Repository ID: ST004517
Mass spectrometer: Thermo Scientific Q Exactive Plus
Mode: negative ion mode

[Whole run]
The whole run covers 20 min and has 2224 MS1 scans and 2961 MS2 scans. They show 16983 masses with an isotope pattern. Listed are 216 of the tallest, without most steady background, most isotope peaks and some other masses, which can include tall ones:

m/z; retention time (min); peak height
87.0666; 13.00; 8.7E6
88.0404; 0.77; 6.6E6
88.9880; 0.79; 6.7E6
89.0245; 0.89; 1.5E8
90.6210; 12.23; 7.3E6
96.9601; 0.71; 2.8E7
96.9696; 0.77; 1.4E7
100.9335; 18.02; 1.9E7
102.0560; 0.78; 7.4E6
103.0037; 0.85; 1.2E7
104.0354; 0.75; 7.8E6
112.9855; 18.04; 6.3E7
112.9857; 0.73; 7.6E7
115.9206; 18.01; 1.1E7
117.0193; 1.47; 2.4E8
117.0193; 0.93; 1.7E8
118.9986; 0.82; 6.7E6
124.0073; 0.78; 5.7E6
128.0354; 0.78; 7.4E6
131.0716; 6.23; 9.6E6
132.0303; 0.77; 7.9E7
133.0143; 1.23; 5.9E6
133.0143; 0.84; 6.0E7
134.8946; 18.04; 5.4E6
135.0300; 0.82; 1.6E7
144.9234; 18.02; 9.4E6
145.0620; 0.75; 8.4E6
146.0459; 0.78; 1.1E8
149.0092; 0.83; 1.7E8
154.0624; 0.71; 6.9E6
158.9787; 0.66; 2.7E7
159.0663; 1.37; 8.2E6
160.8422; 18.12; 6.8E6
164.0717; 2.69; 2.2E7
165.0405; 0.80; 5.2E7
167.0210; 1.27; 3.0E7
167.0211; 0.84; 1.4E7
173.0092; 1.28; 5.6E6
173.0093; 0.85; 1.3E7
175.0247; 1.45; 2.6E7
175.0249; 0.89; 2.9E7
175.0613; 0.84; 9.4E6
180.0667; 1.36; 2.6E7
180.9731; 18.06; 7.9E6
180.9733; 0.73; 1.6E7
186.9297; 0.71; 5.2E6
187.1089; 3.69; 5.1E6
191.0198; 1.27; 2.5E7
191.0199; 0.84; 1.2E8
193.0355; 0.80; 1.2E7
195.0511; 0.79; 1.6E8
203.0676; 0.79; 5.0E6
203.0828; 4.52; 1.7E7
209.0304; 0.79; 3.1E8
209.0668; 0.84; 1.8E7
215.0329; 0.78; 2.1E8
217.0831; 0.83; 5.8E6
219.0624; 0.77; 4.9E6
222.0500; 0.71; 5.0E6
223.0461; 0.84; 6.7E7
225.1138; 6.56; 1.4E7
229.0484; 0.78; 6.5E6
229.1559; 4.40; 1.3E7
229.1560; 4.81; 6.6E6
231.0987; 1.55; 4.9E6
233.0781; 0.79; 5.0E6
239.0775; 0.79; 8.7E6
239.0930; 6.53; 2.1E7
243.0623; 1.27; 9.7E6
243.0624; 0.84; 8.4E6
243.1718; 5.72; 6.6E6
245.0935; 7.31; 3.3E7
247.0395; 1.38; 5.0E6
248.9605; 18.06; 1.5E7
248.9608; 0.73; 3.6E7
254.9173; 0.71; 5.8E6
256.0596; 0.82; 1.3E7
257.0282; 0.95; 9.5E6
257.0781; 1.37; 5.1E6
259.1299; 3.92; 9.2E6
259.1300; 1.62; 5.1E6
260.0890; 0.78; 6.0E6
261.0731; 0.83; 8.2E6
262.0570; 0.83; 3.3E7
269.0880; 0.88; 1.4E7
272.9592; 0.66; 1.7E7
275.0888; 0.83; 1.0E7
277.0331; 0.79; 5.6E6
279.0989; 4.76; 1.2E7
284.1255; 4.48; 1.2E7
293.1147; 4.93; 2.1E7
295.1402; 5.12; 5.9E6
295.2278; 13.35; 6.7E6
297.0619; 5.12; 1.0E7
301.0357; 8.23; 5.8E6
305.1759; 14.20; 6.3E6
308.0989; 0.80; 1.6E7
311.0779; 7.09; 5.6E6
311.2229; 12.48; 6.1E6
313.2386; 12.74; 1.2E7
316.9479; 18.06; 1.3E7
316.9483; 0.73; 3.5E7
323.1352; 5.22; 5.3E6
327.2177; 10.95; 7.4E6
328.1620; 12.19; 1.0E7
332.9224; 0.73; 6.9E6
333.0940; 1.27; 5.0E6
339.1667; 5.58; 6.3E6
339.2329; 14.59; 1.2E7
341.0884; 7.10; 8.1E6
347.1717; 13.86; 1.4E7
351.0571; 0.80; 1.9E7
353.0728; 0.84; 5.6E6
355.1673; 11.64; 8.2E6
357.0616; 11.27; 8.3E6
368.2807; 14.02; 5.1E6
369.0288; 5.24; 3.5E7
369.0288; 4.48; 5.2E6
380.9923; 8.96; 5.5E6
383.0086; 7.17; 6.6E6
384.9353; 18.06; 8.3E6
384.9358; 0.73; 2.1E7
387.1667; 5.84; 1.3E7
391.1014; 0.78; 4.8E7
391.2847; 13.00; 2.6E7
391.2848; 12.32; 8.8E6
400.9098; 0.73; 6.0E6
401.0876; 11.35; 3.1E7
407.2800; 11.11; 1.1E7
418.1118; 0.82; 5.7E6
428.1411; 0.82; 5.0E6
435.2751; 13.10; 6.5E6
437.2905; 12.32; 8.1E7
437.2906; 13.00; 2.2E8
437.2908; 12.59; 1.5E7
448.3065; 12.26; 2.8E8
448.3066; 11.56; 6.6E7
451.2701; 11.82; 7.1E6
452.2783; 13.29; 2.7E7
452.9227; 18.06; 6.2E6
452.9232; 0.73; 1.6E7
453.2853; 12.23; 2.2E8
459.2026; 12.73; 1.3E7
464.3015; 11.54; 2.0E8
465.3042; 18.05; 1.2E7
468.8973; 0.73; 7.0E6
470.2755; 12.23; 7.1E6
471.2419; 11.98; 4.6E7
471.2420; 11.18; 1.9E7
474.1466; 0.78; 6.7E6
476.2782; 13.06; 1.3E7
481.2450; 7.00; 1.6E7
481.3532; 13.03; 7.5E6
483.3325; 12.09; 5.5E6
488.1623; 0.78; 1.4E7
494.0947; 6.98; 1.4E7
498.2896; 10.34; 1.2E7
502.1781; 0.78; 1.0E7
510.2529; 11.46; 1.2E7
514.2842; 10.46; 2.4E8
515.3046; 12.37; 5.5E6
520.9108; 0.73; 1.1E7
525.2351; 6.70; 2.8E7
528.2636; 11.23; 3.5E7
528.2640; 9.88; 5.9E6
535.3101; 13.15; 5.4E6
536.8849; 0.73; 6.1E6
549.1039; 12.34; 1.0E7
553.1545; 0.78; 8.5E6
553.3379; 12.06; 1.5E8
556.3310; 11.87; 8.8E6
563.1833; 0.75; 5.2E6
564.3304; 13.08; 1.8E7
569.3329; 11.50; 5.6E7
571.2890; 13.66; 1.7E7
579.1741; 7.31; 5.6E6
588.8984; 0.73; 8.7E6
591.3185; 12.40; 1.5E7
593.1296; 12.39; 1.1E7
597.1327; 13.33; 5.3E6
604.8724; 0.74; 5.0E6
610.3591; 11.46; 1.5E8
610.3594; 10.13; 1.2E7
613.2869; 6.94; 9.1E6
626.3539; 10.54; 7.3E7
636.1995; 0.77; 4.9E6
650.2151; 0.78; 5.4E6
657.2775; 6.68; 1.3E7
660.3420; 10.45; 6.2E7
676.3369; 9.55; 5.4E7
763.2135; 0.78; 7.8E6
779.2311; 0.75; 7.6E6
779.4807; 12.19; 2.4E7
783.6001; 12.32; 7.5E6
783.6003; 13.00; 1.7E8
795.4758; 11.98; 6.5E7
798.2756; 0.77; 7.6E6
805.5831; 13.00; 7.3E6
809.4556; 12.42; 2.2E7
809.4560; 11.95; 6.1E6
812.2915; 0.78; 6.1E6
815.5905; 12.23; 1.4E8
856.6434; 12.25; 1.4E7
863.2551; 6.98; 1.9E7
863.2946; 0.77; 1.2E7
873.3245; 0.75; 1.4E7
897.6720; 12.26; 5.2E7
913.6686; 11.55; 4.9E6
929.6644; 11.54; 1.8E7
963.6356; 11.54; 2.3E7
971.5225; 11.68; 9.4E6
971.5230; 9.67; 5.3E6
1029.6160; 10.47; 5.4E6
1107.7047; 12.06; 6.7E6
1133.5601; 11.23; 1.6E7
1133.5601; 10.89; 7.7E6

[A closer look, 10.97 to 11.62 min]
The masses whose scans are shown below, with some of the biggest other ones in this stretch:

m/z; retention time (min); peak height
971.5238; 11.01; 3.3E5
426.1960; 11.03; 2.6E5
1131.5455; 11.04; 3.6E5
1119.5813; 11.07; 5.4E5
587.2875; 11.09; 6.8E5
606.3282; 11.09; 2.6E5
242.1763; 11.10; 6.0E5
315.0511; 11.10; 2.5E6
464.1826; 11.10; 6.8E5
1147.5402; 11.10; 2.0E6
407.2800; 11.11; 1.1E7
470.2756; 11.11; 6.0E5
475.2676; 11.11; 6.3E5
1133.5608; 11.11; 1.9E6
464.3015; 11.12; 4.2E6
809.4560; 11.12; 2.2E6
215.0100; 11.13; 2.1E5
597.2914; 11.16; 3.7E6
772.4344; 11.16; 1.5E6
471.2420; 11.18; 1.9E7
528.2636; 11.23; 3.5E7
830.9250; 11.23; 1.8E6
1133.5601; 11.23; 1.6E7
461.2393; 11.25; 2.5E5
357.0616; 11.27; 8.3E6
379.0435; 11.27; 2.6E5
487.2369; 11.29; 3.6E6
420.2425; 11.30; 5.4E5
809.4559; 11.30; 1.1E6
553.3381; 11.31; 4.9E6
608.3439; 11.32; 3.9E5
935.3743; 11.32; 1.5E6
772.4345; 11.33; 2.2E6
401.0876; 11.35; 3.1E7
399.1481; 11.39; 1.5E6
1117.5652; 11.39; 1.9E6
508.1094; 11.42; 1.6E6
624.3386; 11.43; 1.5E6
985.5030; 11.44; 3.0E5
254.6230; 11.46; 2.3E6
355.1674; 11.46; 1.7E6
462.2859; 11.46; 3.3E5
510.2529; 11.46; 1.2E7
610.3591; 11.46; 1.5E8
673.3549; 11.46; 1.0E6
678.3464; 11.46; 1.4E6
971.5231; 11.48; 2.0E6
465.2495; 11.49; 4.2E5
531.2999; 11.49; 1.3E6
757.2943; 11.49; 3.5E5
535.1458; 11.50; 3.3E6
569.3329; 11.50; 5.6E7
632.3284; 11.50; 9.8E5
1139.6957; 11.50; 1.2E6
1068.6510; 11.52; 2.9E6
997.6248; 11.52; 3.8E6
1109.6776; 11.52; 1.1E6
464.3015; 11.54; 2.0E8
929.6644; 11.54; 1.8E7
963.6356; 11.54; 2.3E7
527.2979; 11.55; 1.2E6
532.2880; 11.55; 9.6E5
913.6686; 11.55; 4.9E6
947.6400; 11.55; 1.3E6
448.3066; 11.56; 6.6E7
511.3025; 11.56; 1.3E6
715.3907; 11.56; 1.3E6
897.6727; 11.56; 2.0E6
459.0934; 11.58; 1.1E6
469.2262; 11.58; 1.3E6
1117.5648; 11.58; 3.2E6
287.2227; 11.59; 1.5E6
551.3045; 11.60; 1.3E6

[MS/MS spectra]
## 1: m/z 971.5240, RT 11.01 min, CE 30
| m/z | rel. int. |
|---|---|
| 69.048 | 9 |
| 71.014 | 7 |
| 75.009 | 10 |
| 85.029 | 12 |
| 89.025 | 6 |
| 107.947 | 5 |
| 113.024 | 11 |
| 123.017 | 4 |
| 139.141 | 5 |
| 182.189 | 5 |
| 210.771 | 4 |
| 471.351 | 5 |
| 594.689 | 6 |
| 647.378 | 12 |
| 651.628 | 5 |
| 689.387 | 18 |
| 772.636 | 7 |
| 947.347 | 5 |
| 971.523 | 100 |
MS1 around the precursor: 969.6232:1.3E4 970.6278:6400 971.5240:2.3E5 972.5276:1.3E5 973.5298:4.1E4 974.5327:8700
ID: Tentative composition C49H79O19-.

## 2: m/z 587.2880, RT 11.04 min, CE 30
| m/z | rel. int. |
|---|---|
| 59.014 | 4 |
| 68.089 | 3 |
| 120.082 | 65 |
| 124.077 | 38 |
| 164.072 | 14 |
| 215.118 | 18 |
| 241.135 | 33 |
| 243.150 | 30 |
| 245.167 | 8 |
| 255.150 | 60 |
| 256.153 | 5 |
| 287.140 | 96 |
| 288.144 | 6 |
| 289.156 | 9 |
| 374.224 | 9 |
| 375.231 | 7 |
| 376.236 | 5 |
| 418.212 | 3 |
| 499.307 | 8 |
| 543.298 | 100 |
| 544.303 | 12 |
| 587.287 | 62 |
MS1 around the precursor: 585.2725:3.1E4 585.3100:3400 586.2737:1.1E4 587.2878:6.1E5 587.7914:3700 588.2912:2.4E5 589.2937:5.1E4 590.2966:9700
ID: Ion C33H39N4O6-, likely [M-H]- of C33H40N4O6; structure open.
Chance of each structure for C33H40N4O6 [M-H]-:
- 26% CCC1=C(C)C(C=c2[nH]c(=Cc3[nH]c(CC4NC(=O)C(C)=C4CC)c(C)c3CCC(=O)O)c(CCC(=O)O)c2C)=NC1=O
- 7% C=CC1=C(C)C(=O)NC1Cc1[nH]c(Cc2[nH]c3c(c2C)C(=O)CC3=C2NC(C(=O)O)C(C)C2CCC(=O)O)c(CC)c1C
- 4% CCC1=C(C)C(=O)NC1=Cc1[nH]c(Cc2[nH]c(C=C3NC(=O)C(C)=C3CC)c(CCC(=O)O)c2C)c(C)c1CCC(=O)O
- 63% none of these

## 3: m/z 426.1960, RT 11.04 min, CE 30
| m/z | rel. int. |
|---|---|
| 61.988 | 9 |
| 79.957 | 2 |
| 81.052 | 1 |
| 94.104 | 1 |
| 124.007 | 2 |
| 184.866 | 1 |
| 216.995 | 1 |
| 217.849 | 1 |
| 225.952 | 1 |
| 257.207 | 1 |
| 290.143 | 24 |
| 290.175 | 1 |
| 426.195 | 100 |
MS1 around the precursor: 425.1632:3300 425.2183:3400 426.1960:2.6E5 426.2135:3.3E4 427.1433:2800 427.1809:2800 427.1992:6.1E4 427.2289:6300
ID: Candidate ion formulas, none certain: C21H32NO6S-, score 0.58.

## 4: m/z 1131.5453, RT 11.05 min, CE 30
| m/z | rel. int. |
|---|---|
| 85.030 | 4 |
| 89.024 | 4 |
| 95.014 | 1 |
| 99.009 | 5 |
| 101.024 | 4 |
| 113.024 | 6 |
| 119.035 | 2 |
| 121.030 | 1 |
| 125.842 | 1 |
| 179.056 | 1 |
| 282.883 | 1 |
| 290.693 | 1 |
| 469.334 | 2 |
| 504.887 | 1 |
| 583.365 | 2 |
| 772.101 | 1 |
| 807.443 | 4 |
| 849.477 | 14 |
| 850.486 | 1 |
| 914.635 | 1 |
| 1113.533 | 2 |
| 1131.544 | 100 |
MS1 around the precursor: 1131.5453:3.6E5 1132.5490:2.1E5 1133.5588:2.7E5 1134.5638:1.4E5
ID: Neutral losses: H2O to 1113.533. By mass alone: 113.024 C5H5O3-, 101.024 C4H5O3-, 99.009 C4H3O3-, 89.024 C3H5O3-, 85.030 C4H5O2-. Often a marker: 113.024 (hexuronic acid or hexose fragment), 89.024 (lactate); isomers are possible.

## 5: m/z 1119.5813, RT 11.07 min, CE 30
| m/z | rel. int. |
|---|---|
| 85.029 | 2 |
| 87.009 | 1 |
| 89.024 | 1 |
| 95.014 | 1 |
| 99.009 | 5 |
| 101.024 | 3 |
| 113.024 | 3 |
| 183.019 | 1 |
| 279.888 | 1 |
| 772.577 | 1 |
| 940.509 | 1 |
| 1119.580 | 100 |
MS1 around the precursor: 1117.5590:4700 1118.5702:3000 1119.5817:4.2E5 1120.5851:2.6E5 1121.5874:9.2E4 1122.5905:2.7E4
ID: By mass alone: 113.024 C5H5O3-, 101.024 C4H5O3-, 99.009 C4H3O3-, 95.014 C5H3O2-, 85.029 C4H5O2-. Often a marker: 113.024 (hexuronic acid or hexose fragment); isomers are possible.

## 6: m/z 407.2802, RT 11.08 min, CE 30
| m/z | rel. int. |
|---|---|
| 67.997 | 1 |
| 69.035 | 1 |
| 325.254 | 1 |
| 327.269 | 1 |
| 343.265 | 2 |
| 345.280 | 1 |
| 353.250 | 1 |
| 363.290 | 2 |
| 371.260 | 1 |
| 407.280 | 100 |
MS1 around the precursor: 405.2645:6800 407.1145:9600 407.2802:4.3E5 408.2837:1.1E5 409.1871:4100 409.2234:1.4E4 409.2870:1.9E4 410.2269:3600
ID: [M-H]- of C24H40O5. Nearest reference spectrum cholic acid, CC(CCC(=O)O)C1CCC2C3C(O)CC4CC(O)CCC4(C)C3CC(O)C12C; the fit is partial, so an isomer is as likely.

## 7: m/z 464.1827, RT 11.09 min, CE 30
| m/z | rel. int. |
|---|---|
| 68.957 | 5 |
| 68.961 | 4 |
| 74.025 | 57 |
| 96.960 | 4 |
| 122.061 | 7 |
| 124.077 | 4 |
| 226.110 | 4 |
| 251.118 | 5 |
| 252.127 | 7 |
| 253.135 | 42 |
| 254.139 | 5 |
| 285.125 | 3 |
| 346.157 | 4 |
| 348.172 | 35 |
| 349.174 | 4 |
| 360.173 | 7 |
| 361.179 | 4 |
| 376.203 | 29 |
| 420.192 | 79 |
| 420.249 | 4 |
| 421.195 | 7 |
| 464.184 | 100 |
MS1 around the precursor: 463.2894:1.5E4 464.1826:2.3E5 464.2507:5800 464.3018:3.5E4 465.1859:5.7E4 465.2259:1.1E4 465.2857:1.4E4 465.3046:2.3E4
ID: Ion C25H26N3O6-, likely [M-H]- of C25H27N3O6; structure open.
Chance of each structure for C25H27N3O6 [M-H]-:
- 43% Uroerythrin, C=CC1=C(C)C(=O)N=C1C=c1[nH]c(=Cc2[nH]c(O)c(C)c2CCC(=O)O)c(CCC(=O)O)c1C
- 23% C=CC1=C(C)C(C=c2[nH]c(=Cc3[nH]c(O)c(C)c3CCC(=O)O)c(CCC(=O)O)c2C)=NC1=O
- 34% none of these

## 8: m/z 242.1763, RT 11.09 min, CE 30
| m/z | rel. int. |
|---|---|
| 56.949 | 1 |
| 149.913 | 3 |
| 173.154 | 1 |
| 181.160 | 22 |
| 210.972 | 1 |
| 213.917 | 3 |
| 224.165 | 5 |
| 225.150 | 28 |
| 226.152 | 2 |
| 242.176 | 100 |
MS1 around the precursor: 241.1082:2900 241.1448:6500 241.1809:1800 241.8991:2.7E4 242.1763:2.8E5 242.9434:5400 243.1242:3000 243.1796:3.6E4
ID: Ion C13H24NO3-, likely [M-H]- of C13H25NO3; structure open. Class: Fatty Acyls.
Chance of each structure for C13H25NO3 [M-H]-:
- 17% 13-amino-13-oxotridecanoic acid, NC(=O)CCCCCCCCCCCC(=O)O (in silico)
- 83% none of these

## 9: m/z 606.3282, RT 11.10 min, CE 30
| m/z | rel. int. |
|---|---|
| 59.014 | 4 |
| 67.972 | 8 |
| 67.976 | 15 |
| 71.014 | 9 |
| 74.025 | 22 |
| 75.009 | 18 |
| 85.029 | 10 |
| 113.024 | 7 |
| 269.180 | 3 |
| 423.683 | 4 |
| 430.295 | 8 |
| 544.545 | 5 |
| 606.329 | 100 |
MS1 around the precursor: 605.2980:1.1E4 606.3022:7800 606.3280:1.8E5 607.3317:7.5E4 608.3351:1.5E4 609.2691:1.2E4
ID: Neutral losses: C6H8O6 to 430.295. Ion C32H48NO10-, likely [M-H]- of C32H49NO10; structure open.
Chance of each structure for C32H49NO10 [M-H]-:
- 17% CC(CCC(=O)NCC(=O)O)C1CCC2C3CC=C4CC(OC5OC(C(=O)O)C(O)C(O)C5O)CCC4(C)C3CCC12C (in silico)
- 83% none of these

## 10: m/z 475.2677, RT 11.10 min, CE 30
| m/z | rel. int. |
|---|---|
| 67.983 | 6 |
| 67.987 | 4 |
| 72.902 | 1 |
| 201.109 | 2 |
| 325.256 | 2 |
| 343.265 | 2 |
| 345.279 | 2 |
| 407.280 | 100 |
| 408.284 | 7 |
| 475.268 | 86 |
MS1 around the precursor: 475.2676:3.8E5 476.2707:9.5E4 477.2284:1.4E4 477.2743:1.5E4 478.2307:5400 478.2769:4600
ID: Appears at about the same time as scan 6, and together they fit one molecule, C24H40O5, as [M-H]- there and [M-H+HCOONa]- here. The ion is then C25H40NaO7-.

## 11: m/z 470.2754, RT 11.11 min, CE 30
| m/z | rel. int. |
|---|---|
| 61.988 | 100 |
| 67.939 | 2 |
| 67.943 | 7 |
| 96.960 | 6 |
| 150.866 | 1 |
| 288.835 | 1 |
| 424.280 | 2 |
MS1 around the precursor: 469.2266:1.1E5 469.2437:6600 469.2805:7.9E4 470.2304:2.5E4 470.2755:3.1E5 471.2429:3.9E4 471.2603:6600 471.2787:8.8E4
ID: Elutes with scan 6, and the two masses fit one molecule, C24H40O5, as [M-H]- there and [M+NO3]- here. So this ion is probably C24H40NO8-.

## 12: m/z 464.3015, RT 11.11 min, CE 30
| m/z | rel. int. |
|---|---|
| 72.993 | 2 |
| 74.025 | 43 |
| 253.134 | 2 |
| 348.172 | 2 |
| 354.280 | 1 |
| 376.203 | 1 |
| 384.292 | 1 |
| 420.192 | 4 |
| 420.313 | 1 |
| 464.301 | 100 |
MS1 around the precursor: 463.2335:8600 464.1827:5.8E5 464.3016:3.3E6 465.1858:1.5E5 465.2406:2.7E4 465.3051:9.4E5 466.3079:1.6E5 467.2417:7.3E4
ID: By mass alone: 74.025 C2H4NO2-, 72.993 C2HO3-. Often a marker: 74.025 (glycinate); isomers are possible. Candidate ion formulas, none certain: C26H42NO6-, score 0.86. Top candidate: [M-H]- of C26H43NO6.

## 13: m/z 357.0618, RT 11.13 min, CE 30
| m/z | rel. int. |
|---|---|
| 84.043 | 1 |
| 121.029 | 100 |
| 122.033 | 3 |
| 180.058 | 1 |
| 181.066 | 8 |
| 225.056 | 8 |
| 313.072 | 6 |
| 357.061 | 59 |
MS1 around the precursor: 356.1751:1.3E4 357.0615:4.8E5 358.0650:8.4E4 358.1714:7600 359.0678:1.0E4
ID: Composition C18H13O8-; not identified further.

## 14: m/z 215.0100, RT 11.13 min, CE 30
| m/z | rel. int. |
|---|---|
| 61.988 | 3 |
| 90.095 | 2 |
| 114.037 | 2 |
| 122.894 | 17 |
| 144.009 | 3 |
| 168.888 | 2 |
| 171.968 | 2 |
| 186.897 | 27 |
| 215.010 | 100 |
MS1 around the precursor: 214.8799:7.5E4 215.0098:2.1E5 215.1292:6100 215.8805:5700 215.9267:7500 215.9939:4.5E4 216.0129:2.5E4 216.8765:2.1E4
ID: Reads as inorganic or metal-containing ion.

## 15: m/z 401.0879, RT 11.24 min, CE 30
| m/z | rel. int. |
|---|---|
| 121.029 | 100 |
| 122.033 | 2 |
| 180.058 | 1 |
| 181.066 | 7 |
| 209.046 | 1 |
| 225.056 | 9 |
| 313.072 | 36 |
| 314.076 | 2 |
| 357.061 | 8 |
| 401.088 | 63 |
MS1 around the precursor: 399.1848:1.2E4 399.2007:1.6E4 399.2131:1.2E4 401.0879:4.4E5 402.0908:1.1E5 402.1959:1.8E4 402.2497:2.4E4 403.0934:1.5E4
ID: Tentative composition C20H17O9-.
Chance of each structure for C20H18O9 [M-H]-:
- 34% O=C(O)c1ccc(C(=O)OCCOC(=O)c2ccc(C(=O)OCCO)cc2)cc1
- 8% O=C(O)c1ccc(C(=O)OCCOCCOC(=O)c2ccc(C(=O)O)cc2)cc1
- 58% none of these

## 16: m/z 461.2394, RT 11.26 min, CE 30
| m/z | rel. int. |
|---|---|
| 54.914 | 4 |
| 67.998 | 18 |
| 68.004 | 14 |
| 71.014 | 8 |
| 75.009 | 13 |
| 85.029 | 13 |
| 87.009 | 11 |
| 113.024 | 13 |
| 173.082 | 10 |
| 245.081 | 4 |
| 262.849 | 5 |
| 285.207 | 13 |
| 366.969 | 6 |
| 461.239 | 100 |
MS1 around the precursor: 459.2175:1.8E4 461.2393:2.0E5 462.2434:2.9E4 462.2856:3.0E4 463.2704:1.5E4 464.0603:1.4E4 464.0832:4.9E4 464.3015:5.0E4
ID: Neutral losses: C6H8O6 to 285.207. Tentative composition C22H37O10-.

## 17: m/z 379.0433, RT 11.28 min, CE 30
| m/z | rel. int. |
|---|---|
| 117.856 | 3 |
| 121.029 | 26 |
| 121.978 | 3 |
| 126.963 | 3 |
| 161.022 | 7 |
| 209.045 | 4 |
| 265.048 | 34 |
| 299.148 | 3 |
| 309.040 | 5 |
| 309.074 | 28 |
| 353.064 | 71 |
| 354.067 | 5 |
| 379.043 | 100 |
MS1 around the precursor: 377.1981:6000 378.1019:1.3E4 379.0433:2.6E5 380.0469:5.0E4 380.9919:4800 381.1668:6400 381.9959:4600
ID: Composition C18H12NaO8-; not identified further. Another ion of the same compound would help confirm this.

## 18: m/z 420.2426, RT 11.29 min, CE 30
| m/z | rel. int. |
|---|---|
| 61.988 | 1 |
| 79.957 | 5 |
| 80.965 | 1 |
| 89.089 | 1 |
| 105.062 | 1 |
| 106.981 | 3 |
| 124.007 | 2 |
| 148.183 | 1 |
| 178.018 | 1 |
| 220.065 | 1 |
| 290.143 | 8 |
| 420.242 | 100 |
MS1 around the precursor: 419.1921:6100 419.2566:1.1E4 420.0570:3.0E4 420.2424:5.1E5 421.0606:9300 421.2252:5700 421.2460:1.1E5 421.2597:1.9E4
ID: Composition C20H38NO6S-; not identified further.

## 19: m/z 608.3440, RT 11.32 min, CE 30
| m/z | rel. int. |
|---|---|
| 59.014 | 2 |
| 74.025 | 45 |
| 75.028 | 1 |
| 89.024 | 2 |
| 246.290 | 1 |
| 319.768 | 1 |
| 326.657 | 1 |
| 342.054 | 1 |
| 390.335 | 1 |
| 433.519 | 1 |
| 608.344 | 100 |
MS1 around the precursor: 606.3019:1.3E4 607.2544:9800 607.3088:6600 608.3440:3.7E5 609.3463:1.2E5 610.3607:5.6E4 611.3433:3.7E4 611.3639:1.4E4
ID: By mass alone: 74.025 C2H4NO2-. Often a marker: 74.025 (glycinate); isomers are possible. Candidate ion formulas, none certain: C32H50NO10-, score 0.66. Top candidate: [M-H]- of C32H51NO10.

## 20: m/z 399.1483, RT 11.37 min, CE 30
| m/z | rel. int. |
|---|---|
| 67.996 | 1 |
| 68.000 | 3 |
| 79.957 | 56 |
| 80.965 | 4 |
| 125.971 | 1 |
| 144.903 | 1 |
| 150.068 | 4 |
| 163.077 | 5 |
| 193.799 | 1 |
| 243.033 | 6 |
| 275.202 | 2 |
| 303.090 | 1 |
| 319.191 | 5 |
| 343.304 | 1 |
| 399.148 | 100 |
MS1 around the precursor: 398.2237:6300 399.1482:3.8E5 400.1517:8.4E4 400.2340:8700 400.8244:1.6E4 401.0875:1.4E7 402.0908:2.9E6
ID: Ion C19H27O7S-, likely [M-H]- of C19H28O7S; structure open.
Chance of each structure for C19H28O7S [M-H]-:
- 23% Cc1c(C)c2c(c(C)c1OS(=O)(=O)O)CCC(C)(CCCC(C)C(=O)O)O2 (in silico)
- 77% none of these

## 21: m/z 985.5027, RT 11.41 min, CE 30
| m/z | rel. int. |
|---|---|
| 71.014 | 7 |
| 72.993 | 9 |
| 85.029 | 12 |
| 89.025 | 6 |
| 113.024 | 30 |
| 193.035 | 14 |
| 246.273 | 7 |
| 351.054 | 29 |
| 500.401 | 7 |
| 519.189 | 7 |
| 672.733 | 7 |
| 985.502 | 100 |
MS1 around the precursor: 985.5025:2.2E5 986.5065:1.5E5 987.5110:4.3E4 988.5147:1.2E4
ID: Tentative composition C49H77O20-.
Chance of each structure:
- 12% CC1OC(OC2C(O)C(C(=O)O)OC(OC3CCC4(C)C(CCC5(C)C4CC=C(C4CC(C)(C)CCC4(C(=O)O)C(C)O)C5(C)C)C3(C)C=O)C2OC2OC(CO)C(O)C(O)C2O)C(O)C(O)C1O as [M-H]-
- 5% Quinoside D, CC1(C)CCC2(C(=O)OC3OC(CO)C(O)C(O)C3O)CCC3(C)C(=CCC4C5(C)CCC(OC6OC(C(=O)O)C(O)C(OC7OCC(O)C(O)C7O)C6O)C(C)(C)C5CCC43C)C2C1 as [M+CH3COO]-
- 83% none of these

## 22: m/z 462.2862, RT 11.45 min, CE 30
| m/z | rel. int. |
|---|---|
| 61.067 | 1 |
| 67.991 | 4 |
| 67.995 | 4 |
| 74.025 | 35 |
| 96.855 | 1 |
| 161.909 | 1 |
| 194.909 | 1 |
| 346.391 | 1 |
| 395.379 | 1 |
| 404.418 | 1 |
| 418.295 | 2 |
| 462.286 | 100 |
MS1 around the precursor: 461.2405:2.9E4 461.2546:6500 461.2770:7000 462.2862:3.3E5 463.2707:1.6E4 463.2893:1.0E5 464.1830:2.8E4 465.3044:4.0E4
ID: Tentative composition C26H40NO6-. Class: Steroids and steroid derivatives.
Chance of each structure for C26H41NO6 [M-H]-:
- 22% 7-oxo-glycodeoxycholate, CC(CCC(=O)NCC(=O)O)C1CCC2C3C(=O)CC4CC(O)CCC4(C)C3CC(O)C12C
- 3% CC(CCC(=O)NCC(=O)O)C1CCC2C3C(O)CC4CC(=O)CCC4(C)C3CC(O)C12C (in silico)
- 3% CC(CCC(=O)NCC(=O)O)C1CCC2C3C(O)CC4CC(O)CCC4(C)C3CC(=O)C12C (in silico)
- 72% none of these

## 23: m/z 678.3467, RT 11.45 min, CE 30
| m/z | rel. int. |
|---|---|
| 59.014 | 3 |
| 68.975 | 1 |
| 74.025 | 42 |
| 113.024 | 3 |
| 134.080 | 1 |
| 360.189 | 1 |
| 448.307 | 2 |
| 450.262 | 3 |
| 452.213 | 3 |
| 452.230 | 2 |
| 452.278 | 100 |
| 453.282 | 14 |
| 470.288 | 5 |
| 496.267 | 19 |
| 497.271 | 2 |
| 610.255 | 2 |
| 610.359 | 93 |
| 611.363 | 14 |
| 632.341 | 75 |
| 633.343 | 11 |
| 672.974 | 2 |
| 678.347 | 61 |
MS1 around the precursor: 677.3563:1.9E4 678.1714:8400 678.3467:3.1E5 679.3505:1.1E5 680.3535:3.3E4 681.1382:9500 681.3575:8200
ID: Composition C33H53NNaO12-; not identified further. Another ion of the same compound would help confirm this.

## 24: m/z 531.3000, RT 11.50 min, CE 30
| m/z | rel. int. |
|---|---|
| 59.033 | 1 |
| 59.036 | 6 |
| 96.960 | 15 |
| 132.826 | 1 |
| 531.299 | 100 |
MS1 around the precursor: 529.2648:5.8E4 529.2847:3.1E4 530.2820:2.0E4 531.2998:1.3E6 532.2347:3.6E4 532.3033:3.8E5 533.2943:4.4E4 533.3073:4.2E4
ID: Ion C27H47O8S-, likely [M-H]- of C27H48O8S; structure open. Class: Steroids and steroid derivatives.
Chance of each structure for C27H48O8S [M-H]-:
- 15% CC(C)C(O)CCC(C)C1CC(OS(=O)(=O)O)C2C3CC(O)C4(O)CC(O)CCC4(C)C3CCC12C
- 9% 5b-Cyprinol sulfate, CC(CCCC(CO)COS(=O)(=O)O)C1CCC2C3C(O)CC4CC(O)CCC4(C)C3CC(O)C12C
- 7% CC(C)CCCC(C)C1C(OS(=O)(=O)O)C(O)C2C3CC(O)C4(O)CC(O)CCC4(C)C3CCC21C
- 4% CC(CCCC(C)C1CC(O)C2C3CC(O)C4(O)CC(O)CCC4(C)C3CCC12C)COS(=O)(=O)O
- 4% CC(CO)CCCC(C)C1CC(OS(=O)(=O)O)C2C3CC(O)C4(O)CC(O)CCC4(C)C3CCC12C
- 61% none of these

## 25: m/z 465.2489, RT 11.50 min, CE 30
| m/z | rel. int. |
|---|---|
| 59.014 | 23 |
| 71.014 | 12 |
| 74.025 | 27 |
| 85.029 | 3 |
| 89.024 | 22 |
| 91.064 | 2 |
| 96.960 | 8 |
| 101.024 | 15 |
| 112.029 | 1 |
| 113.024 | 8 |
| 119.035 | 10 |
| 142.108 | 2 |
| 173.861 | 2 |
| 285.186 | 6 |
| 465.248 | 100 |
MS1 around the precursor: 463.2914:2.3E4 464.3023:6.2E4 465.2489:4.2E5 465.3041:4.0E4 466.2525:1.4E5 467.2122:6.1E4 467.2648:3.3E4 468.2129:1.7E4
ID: Neutral losses: C6H12O6 to 285.186. By mass alone: 101.024 C4H5O3-, 89.024 C3H5O3-, 74.025 C2H4NO2-, 71.014 C3H3O2-, 59.014 C2H3O2-. Often a marker: 89.024 (lactate), 74.025 (glycinate); isomers are possible.

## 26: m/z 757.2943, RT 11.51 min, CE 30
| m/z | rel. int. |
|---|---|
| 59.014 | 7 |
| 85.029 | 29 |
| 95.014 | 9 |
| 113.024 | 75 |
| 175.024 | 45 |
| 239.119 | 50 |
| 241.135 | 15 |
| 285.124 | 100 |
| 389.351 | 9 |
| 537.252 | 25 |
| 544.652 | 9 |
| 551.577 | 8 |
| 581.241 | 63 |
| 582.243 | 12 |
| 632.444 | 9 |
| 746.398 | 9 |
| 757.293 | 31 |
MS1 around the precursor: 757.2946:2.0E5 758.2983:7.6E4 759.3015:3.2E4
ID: By mass alone: 113.024 C5H5O3-, 95.014 C5H3O2-, 85.029 C4H5O2-, 59.014 C2H3O2-. Often a marker: 113.024 (hexuronic acid or hexose fragment); isomers are possible. Candidate ion formulas, none certain: C36H45N4O14-, score 0.15.

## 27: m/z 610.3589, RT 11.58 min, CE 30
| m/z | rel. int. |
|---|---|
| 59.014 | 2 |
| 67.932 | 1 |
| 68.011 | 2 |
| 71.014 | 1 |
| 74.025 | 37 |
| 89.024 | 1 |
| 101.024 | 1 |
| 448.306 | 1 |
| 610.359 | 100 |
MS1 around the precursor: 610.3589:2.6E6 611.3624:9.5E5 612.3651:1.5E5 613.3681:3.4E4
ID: Ion C32H52NO10-, likely [M-H]- of C32H53NO10; structure open.
Chance of each structure for C32H53NO10 [M-H]-:
- 29% CC(CCC(=O)NCC(=O)O)C1CCC2C3CCC4CC(OC5OC(CO)C(O)C(O)C5O)CCC4(C)C3CC(O)C12C
- 7% CC(CCC(=O)NCC(=O)O)C1CCC2C3C(O)CC4CC(OC5OC(CO)C(O)C(O)C5O)CCC4(C)C3CCC12C (in silico)
- 64% none of these

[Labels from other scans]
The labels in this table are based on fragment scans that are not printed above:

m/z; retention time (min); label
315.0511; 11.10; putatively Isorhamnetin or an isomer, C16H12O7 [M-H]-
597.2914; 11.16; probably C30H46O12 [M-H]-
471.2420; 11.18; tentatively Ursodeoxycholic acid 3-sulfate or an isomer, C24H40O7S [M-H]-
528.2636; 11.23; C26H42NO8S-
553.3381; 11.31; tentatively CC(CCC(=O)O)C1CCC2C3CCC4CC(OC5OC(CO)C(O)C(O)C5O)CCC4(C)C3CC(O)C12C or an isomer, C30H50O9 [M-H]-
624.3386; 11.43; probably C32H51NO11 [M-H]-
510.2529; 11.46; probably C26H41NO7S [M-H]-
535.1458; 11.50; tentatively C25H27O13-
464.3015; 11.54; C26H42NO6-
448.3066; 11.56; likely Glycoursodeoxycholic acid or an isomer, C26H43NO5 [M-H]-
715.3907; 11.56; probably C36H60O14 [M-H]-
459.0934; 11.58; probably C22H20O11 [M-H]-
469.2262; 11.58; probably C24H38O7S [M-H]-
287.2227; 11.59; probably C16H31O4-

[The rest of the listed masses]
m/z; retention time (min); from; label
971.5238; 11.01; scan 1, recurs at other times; tentatively C49H79O19- (perhaps background, or a peak's tail)
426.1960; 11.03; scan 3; not assigned
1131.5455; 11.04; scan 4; not assigned
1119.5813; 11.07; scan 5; not assigned
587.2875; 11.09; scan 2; probably C33H40N4O6 [M-H]-
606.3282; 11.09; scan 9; probably C32H49NO10 [M-H]-
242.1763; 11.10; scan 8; probably C13H25NO3 [M-H]-
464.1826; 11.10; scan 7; probably C25H27N3O6 [M-H]-
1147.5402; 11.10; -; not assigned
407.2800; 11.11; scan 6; tentatively cholic acid or an isomer, C24H40O5 [M-H]-
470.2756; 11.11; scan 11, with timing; probably [M+NO3]- of the molecule that gives 407.2800 (tentatively cholic acid or an isomer)
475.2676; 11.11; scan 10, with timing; probably [M-H+HCOONa]- of the molecule that gives 407.2800 (tentatively cholic acid or an isomer)
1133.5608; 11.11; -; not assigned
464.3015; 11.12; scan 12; not assigned
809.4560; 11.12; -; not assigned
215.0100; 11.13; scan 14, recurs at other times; probably an inorganic or metal-containing ion (perhaps background, or a peak's tail)
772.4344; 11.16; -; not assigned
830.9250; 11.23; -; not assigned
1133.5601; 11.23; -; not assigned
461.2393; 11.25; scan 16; tentatively C22H37O10-
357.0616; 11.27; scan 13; C18H13O8-
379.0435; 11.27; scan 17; probably C18H12NaO8-
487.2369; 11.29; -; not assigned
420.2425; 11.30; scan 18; C20H38NO6S-
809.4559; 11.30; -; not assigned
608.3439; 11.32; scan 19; not assigned
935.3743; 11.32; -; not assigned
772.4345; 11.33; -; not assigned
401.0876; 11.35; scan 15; tentatively C20H17O9-
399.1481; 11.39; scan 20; probably C19H28O7S [M-H]-
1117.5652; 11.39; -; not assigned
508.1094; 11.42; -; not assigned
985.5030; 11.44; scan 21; tentatively C49H77O20-
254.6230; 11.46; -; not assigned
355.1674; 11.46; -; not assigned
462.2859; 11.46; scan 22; tentatively C26H40NO6-
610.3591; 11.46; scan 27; probably C32H53NO10 [M-H]-
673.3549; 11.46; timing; probably [M+NO3]- of the molecule that gives 610.3591 (C32H53NO10)
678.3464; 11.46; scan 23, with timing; probably [M-H+HCOONa]- of the molecule that gives 610.3591 (C32H53NO10)
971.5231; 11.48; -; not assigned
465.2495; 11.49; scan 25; not assigned
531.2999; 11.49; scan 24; probably C27H48O8S [M-H]-
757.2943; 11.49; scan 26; not assigned
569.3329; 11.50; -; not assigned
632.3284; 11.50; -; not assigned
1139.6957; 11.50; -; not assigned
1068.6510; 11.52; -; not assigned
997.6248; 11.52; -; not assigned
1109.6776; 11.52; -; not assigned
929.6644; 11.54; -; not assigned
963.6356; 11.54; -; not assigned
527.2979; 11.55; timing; probably [M+NO3]- of the molecule that gives 464.3015 (C26H43NO6)
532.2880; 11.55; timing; probably [M-H+HCOONa]- of the molecule that gives 464.3015 (C26H43NO6)
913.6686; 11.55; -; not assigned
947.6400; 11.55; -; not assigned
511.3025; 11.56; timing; probably [M+NO3]- of the molecule that gives 448.3066 (likely Glycoursodeoxycholic acid or an isomer)
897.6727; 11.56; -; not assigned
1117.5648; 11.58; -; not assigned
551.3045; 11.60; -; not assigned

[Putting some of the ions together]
- At 11.11 min, 3 masses probably come from one molecule, tentatively cholic acid or an isomer (C24H40O5): 407.2800 [M-H]-, 470.2756 [M+NO3]- and 475.2676 [M-H+HCOONa]-.
- At 11.46 min, 3 masses probably come from one molecule, C32H53NO10: 610.3591 [M-H]-, 673.3549 [M+NO3]- and 678.3464 [M-H+HCOONa]-.
- At 11.54 min, 3 masses probably come from one molecule, C26H43NO6: 464.3015 [M-H]-, 527.2979 [M+NO3]- and 532.2880 [M-H+HCOONa]-.
- At 11.56 min, 2 masses probably come from one molecule, likely Glycoursodeoxycholic acid or an isomer (C26H43NO5): 448.3066 [M-H]- and 511.3025 [M+NO3]-.